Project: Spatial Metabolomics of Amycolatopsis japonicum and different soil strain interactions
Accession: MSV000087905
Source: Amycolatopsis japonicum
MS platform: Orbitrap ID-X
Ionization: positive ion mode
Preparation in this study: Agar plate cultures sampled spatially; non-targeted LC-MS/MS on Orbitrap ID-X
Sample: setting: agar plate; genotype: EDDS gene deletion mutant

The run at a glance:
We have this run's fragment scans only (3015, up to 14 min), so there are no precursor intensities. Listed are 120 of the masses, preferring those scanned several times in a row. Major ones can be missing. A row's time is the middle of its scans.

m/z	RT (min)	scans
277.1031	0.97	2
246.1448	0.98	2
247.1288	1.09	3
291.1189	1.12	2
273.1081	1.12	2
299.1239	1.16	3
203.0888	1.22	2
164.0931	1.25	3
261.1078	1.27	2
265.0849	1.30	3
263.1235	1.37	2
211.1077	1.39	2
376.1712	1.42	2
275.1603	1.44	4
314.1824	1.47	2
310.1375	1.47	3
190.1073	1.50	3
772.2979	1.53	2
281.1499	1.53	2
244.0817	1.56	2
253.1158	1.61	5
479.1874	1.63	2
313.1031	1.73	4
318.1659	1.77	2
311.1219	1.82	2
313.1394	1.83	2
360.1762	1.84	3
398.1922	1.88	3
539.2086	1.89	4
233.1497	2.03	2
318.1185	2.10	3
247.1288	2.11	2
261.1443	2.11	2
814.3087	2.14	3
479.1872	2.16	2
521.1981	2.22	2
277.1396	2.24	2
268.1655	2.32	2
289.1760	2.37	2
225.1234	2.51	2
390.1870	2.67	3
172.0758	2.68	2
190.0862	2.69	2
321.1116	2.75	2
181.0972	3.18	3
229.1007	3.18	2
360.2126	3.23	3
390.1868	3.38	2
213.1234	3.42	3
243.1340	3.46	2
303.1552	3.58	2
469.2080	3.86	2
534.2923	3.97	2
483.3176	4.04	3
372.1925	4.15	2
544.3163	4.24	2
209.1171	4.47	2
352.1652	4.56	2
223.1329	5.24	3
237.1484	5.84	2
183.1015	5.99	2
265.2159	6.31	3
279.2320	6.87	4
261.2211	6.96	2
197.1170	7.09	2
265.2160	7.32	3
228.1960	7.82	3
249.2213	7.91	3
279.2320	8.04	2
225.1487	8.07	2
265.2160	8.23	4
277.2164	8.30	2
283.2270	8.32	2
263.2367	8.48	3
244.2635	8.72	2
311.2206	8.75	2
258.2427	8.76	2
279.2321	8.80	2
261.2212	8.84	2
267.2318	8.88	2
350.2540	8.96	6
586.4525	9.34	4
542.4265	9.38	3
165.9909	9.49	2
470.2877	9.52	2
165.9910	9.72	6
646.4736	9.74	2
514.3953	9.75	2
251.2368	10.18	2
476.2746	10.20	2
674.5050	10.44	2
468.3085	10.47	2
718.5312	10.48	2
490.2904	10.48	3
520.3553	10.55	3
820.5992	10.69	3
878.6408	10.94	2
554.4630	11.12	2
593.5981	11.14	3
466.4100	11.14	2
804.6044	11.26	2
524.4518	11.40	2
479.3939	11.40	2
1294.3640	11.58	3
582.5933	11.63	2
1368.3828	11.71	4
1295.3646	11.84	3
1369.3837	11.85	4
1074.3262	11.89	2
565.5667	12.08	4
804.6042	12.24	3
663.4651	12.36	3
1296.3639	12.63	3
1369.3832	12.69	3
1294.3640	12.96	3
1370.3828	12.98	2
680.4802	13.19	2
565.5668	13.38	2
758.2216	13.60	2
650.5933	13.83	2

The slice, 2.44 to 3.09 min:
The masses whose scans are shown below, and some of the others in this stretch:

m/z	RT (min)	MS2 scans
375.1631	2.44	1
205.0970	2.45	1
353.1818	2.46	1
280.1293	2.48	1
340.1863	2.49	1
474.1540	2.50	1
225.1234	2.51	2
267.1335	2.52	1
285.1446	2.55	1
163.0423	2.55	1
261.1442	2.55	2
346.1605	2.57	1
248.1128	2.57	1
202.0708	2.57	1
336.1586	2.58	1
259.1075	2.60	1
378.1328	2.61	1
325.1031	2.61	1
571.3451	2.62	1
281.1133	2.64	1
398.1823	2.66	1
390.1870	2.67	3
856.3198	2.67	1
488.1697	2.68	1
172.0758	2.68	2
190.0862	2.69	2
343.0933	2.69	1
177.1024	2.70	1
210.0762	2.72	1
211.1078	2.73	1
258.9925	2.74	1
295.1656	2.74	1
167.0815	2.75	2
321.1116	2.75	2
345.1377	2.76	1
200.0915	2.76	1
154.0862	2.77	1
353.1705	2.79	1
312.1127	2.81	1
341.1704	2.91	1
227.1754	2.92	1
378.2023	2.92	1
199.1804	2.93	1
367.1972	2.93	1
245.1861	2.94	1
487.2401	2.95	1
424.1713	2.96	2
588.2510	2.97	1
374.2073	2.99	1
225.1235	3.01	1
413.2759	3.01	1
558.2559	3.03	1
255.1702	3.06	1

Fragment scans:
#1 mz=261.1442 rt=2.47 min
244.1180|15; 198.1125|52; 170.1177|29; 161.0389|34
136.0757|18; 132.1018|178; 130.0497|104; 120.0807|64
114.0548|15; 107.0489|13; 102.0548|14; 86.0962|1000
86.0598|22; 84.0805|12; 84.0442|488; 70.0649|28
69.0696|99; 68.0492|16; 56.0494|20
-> Level 3: C11H20N2O5 | [M+H]+ | gamma-Glutamylleucine or isomer | CC(C)CC(NC(=O)CCC(N)C(=O)O)C(=O)O.
Fragment ions:
- 244.1180 C11H18NO5+ loss of NH3
- 198.1125 C10H16NO3+ loss of CH5NO2
- 170.1177 C9H16NO2+ loss of C2H5NO3
- 132.1018 C6H14NO2+ loss of C5H7NO3
- 130.0497 C5H8NO3+ loss of C6H13NO2
- 102.0548 C4H8NO2+ loss of C7H13NO3
- 86.0962 C5H12N+ loss of C6H9NO5
- 86.0598 C4H8NO+ loss of C7H13NO4
- 84.0442 C4H6NO+ loss of C7H15NO4
- 56.0494 C3H6N+

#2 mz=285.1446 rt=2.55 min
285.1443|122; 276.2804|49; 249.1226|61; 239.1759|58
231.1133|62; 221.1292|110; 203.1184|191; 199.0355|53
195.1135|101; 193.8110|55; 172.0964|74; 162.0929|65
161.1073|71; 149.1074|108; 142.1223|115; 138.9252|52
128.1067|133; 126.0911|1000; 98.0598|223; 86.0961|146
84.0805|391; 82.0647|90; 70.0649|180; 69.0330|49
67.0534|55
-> Ion C13H21N2O5+, likely [M+H]+ of C13H20N2O5; structure open. A better scan would help confirm this.
Fragment ions:
- 285.1443 C13H21N2O5+ (precursor)
- 249.1226 C13H17N2O3+ loss of 2 H2O
- 231.1133 C13H15N2O2+ loss of 3 H2O
- 203.1184 C12H15N2O+
- 199.0355 C7H7N2O5+ loss of C6H14
- 172.0964 C8H14NO3+ loss of C5H7NO2
- 161.1073 C10H13N2+ loss of C3H8O5
- 149.1074 C9H13N2+ loss of C4H8O5
- 142.1223 C8H16NO+ loss of C5H5NO4
- 128.1067 C7H14NO+ loss of C6H7NO4
- 126.0911 C7H12NO+ loss of C6H9NO4
- 98.0598 C5H8NO+ loss of C8H13NO4
- 86.0961 C5H12N+ loss of C8H9NO5
- 84.0805 C5H10N+
- 82.0647 C5H8N+
- 70.0649 C4H8N+
- 69.0330 C4H5O+
- 67.0534 C5H7+

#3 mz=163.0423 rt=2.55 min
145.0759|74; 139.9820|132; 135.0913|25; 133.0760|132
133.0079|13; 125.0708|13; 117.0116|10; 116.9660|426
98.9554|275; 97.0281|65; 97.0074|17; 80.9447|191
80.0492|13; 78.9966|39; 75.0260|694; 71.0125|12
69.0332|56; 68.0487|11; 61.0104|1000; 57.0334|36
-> [M+H]+ of C6H10O3S; best candidate, uncertain: 5-methylsulfanyl-3-oxopentanoic acid, CSCCC(=O)CC(=O)O.
Chance of each structure for C6H10O3S [M+H]+:
- 51% 5-methylsulfanyl-3-oxopentanoic acid, CSCCC(=O)CC(=O)O
- 49% none of these
Fragment ions:
- 97.0281 C5H5O2+
- 75.0260 C3H7S+ loss of C3H4O3
- 69.0332 C4H5O+ loss of C2H6O2S
- 61.0104 C2H5S+ loss of C4H6O3

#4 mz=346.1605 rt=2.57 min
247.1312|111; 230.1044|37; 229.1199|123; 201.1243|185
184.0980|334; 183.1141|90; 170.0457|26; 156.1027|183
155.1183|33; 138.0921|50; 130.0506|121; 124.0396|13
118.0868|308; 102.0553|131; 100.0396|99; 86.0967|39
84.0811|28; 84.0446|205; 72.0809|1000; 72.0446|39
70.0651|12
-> Ion C14H24N3O7+, likely [M+H]+ of C14H23N3O7; structure open. Likely class: Carboxylic acids and derivatives.
Chance of each structure for C14H23N3O7 [M+H]+:
- 11% CC(=O)NCC(=O)NC(CCC(=O)NC(C(=O)O)C(C)C)C(=O)O (in silico)
- 89% none of these
Fragment ions:
- 247.1312 C13H17N3O2+•
- 229.1199 C13H15N3O+•
- 130.0506 C5H8NO3+
- 118.0868 C5H12NO2+
- 102.0553 C4H8NO2+
- 100.0396 C4H6NO2+
- 84.0446 C4H6NO+
- 72.0809 C4H10N+

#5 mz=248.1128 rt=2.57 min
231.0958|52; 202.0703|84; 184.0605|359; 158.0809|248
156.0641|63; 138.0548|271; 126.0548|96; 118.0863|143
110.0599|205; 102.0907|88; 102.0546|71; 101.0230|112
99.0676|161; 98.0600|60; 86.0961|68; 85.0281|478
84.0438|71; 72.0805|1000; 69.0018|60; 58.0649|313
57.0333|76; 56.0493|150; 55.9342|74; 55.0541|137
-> Composition C10H18NO6+; not identified further. Likely class: Carboxylic acids and derivatives.
Fragment ions:
- 202.0703 C8H12NO5+ loss of C2H6O
- 184.0605 C8H10NO4+
- 158.0809 C7H12NO3+ loss of C3H6O3
- 138.0548 C7H8NO2+
- 126.0548 C6H8NO2+ loss of C4H10O4
- 118.0863 C5H12NO2+ loss of C5H6O4
- 110.0599 C6H8NO+ loss of C4H10O5
- 102.0907 C5H12NO+ loss of C5H6O5
- 102.0546 C4H8NO2+ loss of C6H10O4
- 101.0230 C4H5O3+ loss of C6H13NO3
- 98.0600 C5H8NO+ loss of C5H10O5
- 86.0961 C5H12N+ loss of C5H6O6
- 85.0281 C4H5O2+ loss of C6H13NO4
- 84.0438 C4H6NO+ loss of C6H12O5
- 72.0805 C4H10N+ loss of C6H8O6
- 58.0649 C3H8N+ loss of C7H10O6
- 57.0333 C3H5O+ loss of C7H13NO5
- 56.0493 C3H6N+ loss of C7H12O6
- 55.0541 C4H7+ loss of C6H11NO6

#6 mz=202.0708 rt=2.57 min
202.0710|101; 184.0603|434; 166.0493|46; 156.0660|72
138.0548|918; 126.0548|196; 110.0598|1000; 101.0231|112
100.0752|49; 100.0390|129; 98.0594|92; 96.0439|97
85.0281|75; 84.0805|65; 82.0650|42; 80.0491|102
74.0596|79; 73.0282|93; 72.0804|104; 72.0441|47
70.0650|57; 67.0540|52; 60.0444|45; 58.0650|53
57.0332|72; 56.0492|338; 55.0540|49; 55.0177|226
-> Composition C8H12NO5+; not identified further. Likely class: Carboxylic acids and derivatives.
Fragment ions:
- 202.0710 C8H12NO5+ (precursor)
- 184.0603 C8H10NO4+ loss of H2O
- 166.0493 C8H8NO3+ loss of 2 H2O
- 156.0660 C7H10NO3+ loss of CH2O2
- 138.0548 C7H8NO2+ loss of CH2O2 + H2O
- 126.0548 C6H8NO2+ loss of C2H4O3
- 110.0598 C6H8NO+ loss of C2H4O4
- 101.0231 C4H5O3+ loss of C4H7NO2
- 100.0752 C5H10NO+ loss of C3H2O4
- 100.0390 C4H6NO2+ loss of C4H6O3
- 98.0594 C5H8NO+ loss of C3H4O4
- 96.0439 C5H6NO+ loss of C3H6O4
- 85.0281 C4H5O2+ loss of C4H7NO3
- 84.0805 C5H10N+ loss of C3H2O5
- 82.0650 C5H8N+ loss of C3H4O5
- 80.0491 C5H6N+ loss of C3H6O5
- 74.0596 C3H8NO+ loss of C5H4O4
- 73.0282 C3H5O2+ loss of C5H7NO3
- 72.0804 C4H10N+ loss of C4H2O5
- 72.0441 C3H6NO+ loss of C5H6O4
- 70.0650 C4H8N+ loss of C4H4O5
- 67.0540 C5H7+ loss of C3H5NO5
- 60.0444 C2H6NO+ loss of C6H6O4
- 58.0650 C3H8N+ loss of C5H4O5
- 57.0332 C3H5O+ loss of C5H7NO4
- 56.0492 C3H6N+ loss of C5H6O5
- 55.0540 C4H7+ loss of C4H5NO5
- 55.0177 C3H3O+ loss of C5H9NO4

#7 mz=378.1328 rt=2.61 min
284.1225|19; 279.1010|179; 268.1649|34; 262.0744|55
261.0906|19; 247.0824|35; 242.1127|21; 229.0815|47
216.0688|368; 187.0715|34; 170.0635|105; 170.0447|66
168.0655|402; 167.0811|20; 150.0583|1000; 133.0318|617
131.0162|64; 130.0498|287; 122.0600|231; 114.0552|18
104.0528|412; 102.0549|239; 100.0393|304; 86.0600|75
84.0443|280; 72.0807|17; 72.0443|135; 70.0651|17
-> Ion C14H24N3O7S+, likely [M+H]+ of C14H23N3O7S; structure open. Likely class: Carboxylic acids and derivatives.
Chance of each structure for C14H23N3O7S [M+H]+:
- 19% CSCCC(NC(=O)CCC(NC(=O)CNC(C)=O)C(=O)O)C(=O)O (in silico)
- 81% none of these
Fragment ions:
- 279.1010 C10H19N2O5S+ loss of C4H5NO2
- 262.0744 C10H16NO5S+ loss of C4H8N2O2
- 229.0815 C9H13N2O5+ loss of C5H11NO2S
- 216.0688 C9H14NO3S+ loss of C5H10N2O4
- 170.0635 C8H12NOS+
- 170.0447 C7H8NO4+
- 168.0655 C8H10NO3+
- 150.0583 C5H12NO2S+
- 133.0318 C5H9O2S+
- 131.0162 C5H7O2S+
- 130.0498 C5H8NO3+
- 122.0600 C7H8NO+
- 104.0528 C4H10NS+
- 102.0549 C4H8NO2+
- 100.0393 C4H6NO2+
- 86.0600 C4H8NO+
- 84.0443 C4H6NO+
- 72.0443 C3H6NO+

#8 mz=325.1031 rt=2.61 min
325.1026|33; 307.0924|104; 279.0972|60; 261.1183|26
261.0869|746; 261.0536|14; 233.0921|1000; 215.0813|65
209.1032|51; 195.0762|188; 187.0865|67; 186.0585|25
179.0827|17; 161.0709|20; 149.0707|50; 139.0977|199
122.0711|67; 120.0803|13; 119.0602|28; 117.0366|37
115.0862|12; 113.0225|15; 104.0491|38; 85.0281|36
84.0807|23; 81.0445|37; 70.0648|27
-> Ion C14H17N2O7+, likely [M+H]+ of C14H16N2O7; structure open. Likely class: Carboxylic acids and derivatives.
Fragment ions:
- 325.1026 C14H17N2O7+ (precursor)
- 307.0924 C14H15N2O6+ loss of H2O
- 279.0972 C13H15N2O5+ loss of CH2O2
- 261.0869 C13H13N2O4+ loss of CH2O2 + H2O
- 233.0921 C12H13N2O3+ loss of C2H4O4
- 215.0813 C12H11N2O2+ loss of C2H6O5
- 195.0762 C9H11N2O3+ loss of C5H6O4
- 187.0865 C11H11N2O+ loss of C3H6O6
- 149.0707 C8H9N2O+ loss of C6H8O6

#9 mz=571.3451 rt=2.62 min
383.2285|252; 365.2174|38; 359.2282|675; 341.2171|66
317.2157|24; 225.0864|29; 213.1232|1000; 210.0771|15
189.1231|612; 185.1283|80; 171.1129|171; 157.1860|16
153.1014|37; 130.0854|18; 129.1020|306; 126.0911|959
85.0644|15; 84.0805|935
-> Ion C26H47N6O8+, likely [M+H]+ of C26H46N6O8; structure open.
Chance of each structure for C26H46N6O8 [M+H]+:
- 49% CC(=O)NCCCCC(NC(=O)C(CCCCNC(C)=O)NC(=O)C(CCCCNC(C)=O)NC(C)=O)C(=O)O
- 6% 2,6-bis(2,6-diacetamidohexanoylamino)hexanoic acid, CC(=O)NCCCCC(NC(C)=O)C(=O)NCCCCC(NC(=O)C(CCCCNC(C)=O)NC(C)=O)C(=O)O
- 45% none of these
Fragment ions:
- 383.2285 C18H31N4O5+ loss of C8H16N2O3
- 359.2282 C16H31N4O5+
- 213.1232 C10H17N2O3+
- 189.1231 C8H17N2O3+
- 185.1283 C9H17N2O2+
- 171.1129 C8H15N2O2+
- 129.1020 C6H13N2O+
- 126.0911 C7H12NO+
- 84.0805 C5H10N+

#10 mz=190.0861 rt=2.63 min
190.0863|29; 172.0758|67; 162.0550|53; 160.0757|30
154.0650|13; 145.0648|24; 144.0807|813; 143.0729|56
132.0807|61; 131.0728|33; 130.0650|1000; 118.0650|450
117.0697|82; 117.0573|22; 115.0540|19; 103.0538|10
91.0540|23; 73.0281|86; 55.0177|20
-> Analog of Indolelactic acid (O=C(O)C(O)Cc1c[nH]c2ccccc12); mass difference -15.9949, -O. Likely C11H11NO2, observed as [M+H]+. Suggests one oxygen fewer (a deoxy form). The scaffold is a hypothesis.
Fragment ions:
- 190.0863 C11H12NO2+ (precursor)
- 172.0758 C11H10NO+ loss of H2O
- 160.0757 C10H10NO+ loss of CH2O
- 154.0650 C11H8N+ loss of 2 H2O
- 144.0807 C10H10N+ loss of CH2O2
- 132.0807 C9H10N+ loss of C2H2O2
- 130.0650 C9H8N+ loss of C2H4O2
- 118.0650 C8H8N+ loss of C3H4O2
- 117.0697 C9H9+ loss of C2H3NO2
- 115.0540 C9H7+ loss of C2H5NO2
- 103.0538 C8H7+ loss of C3H5NO2
- 91.0540 C7H7+ loss of C4H5NO2

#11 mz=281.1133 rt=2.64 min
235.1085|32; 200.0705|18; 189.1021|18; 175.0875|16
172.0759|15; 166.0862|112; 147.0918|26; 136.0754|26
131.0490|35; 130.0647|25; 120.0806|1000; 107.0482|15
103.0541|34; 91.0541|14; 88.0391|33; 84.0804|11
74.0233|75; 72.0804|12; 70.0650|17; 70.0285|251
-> C13H16N2O5, [M+H]+: Asp-Phe or an isomer (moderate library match). NC(CC(=O)O)C(O)=NC(Cc1ccccc1)C(=O)O. Belongs to Carboxylic acids and derivatives.
Fragment ions:
- 200.0705 C12H10NO2+
- 189.1021 C11H13N2O+ loss of C2H4O4
- 172.0759 C11H10NO+ loss of C2H7NO4
- 166.0862 C9H12NO2+ loss of C4H5NO3
- 131.0490 C9H7O+ loss of C4H10N2O4
- 130.0647 C9H8N+ loss of C4H9NO5
- 120.0806 C8H10N+ loss of C5H7NO5
- 107.0482 C7H7O+ loss of C6H10N2O4
- 103.0541 C8H7+ loss of C5H10N2O5
- 91.0541 C7H7+ loss of C6H10N2O5
- 88.0391 C3H6NO2+ loss of C10H11NO3
- 70.0285 C3H4NO+

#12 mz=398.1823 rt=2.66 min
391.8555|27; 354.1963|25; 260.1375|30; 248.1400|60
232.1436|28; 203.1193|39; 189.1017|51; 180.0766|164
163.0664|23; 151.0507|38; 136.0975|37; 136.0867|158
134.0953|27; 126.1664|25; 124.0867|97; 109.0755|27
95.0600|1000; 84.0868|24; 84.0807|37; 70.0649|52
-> Ion C20H24N5O4+, likely [M+H]+ of C20H23N5O4; structure open.
Fragment ions:
- 189.1017 C11H13N2O+
- 180.0766 C8H10N3O2+
- 136.0867 C7H10N3+
- 124.0867 C6H10N3+
- 95.0600 C5H7N2+
- 70.0649 C4H8N+

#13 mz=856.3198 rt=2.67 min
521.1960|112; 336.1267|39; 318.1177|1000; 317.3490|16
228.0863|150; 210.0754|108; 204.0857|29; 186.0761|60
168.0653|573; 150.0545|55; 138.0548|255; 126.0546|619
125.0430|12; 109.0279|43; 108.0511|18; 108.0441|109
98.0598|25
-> By mass alone: 168.0653 C8H10NO3+, 138.0548 C7H8NO2+, 126.0546 C6H8NO2+, 108.0441 C6H6NO+.

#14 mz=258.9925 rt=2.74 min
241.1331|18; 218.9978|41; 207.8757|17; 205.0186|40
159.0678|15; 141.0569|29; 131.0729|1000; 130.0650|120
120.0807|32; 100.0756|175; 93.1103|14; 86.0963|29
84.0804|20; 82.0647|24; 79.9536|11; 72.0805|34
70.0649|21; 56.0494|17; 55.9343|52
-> Unknown.

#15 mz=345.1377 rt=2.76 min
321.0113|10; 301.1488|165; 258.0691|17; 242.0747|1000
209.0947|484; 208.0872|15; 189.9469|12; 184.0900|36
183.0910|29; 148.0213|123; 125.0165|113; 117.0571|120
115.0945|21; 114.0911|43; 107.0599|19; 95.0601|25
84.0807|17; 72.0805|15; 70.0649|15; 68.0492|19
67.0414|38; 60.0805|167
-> Ion formula probably C17H21N4O2S+.
Chance of each structure for C17H21N4O2S [M]+:
- 15% C[N+](C)(C)C(Cc1cnc(Sc2c[nH]c3ccccc23)[nH]1)C(=O)O (in silico)
- 85% none of these
Fragment ions:
- 242.0747 C13H12N3S+ loss of C4H9NO2
- 148.0213 C8H6NS+ loss of C9H15N3O2
- 125.0165 C5H5N2S+
- 117.0571 C8H7N+•
- 114.0911 C6H12NO+
- 60.0805 C3H10N+

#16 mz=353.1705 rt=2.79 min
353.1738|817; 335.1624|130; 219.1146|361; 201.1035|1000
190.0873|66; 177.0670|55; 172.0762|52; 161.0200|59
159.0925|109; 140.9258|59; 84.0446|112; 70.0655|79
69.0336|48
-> By mass alone: 84.0446 C4H6NO+, 70.0655 C4H8N+.

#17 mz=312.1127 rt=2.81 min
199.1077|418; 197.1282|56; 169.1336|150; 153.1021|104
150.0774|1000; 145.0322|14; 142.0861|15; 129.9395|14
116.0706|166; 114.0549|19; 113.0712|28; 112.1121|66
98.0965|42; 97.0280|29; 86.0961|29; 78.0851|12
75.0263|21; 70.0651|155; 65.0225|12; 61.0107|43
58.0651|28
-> Ranked ion formulas (unconfirmed): C12H18N5O3S+ 0.65. The first would be C12H17N5O3S as [M+H]+. If C12H18N5O3S+: fragments: 199.1077 C9H15N2O3+, 197.1282 C10H17N2O2+, 169.1336 C9H17N2O+, 153.1021 C8H13N2O+, 150.0774 C6H8N5+, 116.0706 C5H10NO2+, 112.1121 C7H14N+, 98.0965 C6H12N+, 70.0651 C4H8N+, 61.0107 C2H5S+.

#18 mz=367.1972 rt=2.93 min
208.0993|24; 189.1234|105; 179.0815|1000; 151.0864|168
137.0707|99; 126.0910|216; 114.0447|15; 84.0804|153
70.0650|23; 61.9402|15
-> Ion C17H27N4O5+, likely [M+H]+ of C17H26N4O5; structure open. Likely class: Carboxylic acids and derivatives.
Chance of each structure for C17H26N4O5 [M+H]+:
- 12% CC(=O)NCCCCC(NC(=O)CCc1c(C)nc(C)[nH]c1=O)C(=O)O (in silico)
- 88% none of these
Fragment ions:
- 189.1234 C8H17N2O3+ loss of C9H10N2O2
- 179.0815 C9H11N2O2+ loss of C8H16N2O3
- 151.0864 C8H11N2O+
- 137.0707 C7H9N2O+
- 126.0910 C7H12NO+
- 84.0804 C5H10N+

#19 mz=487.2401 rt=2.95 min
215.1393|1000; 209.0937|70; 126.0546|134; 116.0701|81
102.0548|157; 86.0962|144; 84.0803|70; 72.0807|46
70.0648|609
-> Ion formula probably C21H35N4O9+.
Fragment ions:
- 215.1393 C10H19N2O3+
- 126.0546 C6H8NO2+
- 116.0701 C5H10NO2+
- 102.0548 C4H8NO2+
- 86.0962 C5H12N+
- 84.0803 C5H10N+
- 72.0807 C4H10N+
- 70.0648 C4H8N+

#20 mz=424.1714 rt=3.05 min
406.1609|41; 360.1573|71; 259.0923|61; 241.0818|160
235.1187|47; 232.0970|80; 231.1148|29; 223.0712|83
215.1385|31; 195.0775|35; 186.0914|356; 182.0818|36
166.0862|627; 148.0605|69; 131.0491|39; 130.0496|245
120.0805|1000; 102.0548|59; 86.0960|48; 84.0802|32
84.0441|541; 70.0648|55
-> Ion C19H26N3O8+, likely [M+H]+ of C19H25N3O8; structure open. Likely class: Carboxylic acids and derivatives.
Chance of each structure for C19H25N3O8 [M+H]+:
- 8% NC(CCC(=O)O)C(=O)NC(CCC(=O)NC(Cc1ccccc1)C(=O)O)C(=O)O
- 3% NC(CCC(=O)NC(Cc1ccccc1)C(=O)O)C(=O)NC(CCC(=O)O)C(=O)O (in silico)
- 89% none of these
Fragment ions:
- 406.1609 C19H24N3O7+ loss of H2O
- 259.0923 C10H15N2O6+ loss of C9H11NO2
- 241.0818 C10H13N2O5+ loss of C9H13NO3
- 232.0970 C13H14NO3+ loss of C6H12N2O5
- 223.0712 C10H11N2O4+
- 186.0914 C12H12NO+
- 166.0862 C9H12NO2+
- 148.0605 C5H10NO4+
- 130.0496 C5H8NO3+
- 120.0805 C8H10N+
- 102.0548 C4H8NO2+
- 86.0960 C5H12N+
- 84.0441 C4H6NO+
- 70.0648 C4H8N+

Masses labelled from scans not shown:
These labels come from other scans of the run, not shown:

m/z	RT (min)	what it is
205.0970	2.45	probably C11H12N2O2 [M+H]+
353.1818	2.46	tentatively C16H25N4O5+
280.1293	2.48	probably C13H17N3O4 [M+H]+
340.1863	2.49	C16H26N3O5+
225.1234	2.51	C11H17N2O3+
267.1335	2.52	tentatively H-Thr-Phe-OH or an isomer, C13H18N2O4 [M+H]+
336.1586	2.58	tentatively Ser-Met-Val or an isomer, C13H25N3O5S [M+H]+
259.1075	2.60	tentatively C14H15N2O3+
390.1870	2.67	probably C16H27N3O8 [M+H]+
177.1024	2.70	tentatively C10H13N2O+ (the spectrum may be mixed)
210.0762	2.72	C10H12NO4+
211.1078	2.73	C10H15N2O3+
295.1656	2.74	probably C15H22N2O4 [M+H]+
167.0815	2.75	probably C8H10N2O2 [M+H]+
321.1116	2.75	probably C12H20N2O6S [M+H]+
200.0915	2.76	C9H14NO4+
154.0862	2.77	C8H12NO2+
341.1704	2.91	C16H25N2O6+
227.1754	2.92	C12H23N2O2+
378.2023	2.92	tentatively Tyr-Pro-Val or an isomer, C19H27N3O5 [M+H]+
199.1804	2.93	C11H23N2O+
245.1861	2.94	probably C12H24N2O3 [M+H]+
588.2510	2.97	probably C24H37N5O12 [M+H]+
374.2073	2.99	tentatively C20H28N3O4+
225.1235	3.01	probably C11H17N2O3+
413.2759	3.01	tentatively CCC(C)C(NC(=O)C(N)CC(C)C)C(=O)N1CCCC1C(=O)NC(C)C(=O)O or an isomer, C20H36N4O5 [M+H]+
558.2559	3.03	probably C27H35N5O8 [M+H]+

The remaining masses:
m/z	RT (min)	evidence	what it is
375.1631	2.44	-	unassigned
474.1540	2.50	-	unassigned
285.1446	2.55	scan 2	probably C13H20N2O5 [M+H]+
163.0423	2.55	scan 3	tentatively 5-methylsulfanyl-3-oxopentanoic acid, C6H10O3S [M+H]+
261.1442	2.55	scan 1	tentatively gamma-Glutamylleucine or an isomer, C11H20N2O5 [M+H]+
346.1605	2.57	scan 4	probably C14H23N3O7 [M+H]+
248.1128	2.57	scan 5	C10H18NO6+
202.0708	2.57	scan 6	C8H12NO5+
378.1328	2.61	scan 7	probably C14H23N3O7S [M+H]+
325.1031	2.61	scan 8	probably C14H16N2O7 [M+H]+
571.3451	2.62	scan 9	probably C26H46N6O8 [M+H]+
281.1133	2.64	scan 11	tentatively Asp-Phe or an isomer, C13H16N2O5 [M+H]+
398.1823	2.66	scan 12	probably C20H23N5O4 [M+H]+
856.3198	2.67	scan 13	unassigned
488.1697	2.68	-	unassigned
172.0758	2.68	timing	probably [M+H-H2O]+ of the molecule that gives 190.0862 (C11H11NO2)
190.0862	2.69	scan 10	probably C11H11NO2 [M+H]+
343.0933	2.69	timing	probably [M+Na]+ of the molecule that gives 321.1116 (C12H20N2O6S)
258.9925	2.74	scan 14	unassigned
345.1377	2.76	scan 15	tentatively C17H21N4O2S+
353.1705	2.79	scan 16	unassigned
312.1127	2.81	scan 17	unassigned
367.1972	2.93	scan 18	probably C17H26N4O5 [M+H]+
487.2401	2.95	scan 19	tentatively C21H35N4O9+
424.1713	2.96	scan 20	probably C19H25N3O8 [M+H]+
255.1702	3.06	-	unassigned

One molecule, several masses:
- At 2.69 min, 2 masses probably come from one molecule, C11H11NO2: 190.0862 [M+H]+ and 172.0758 [M+H-H2O]+.
- At 2.75 min, 2 masses probably come from one molecule, C12H20N2O6S: 321.1116 [M+H]+ and 343.0933 [M+Na]+.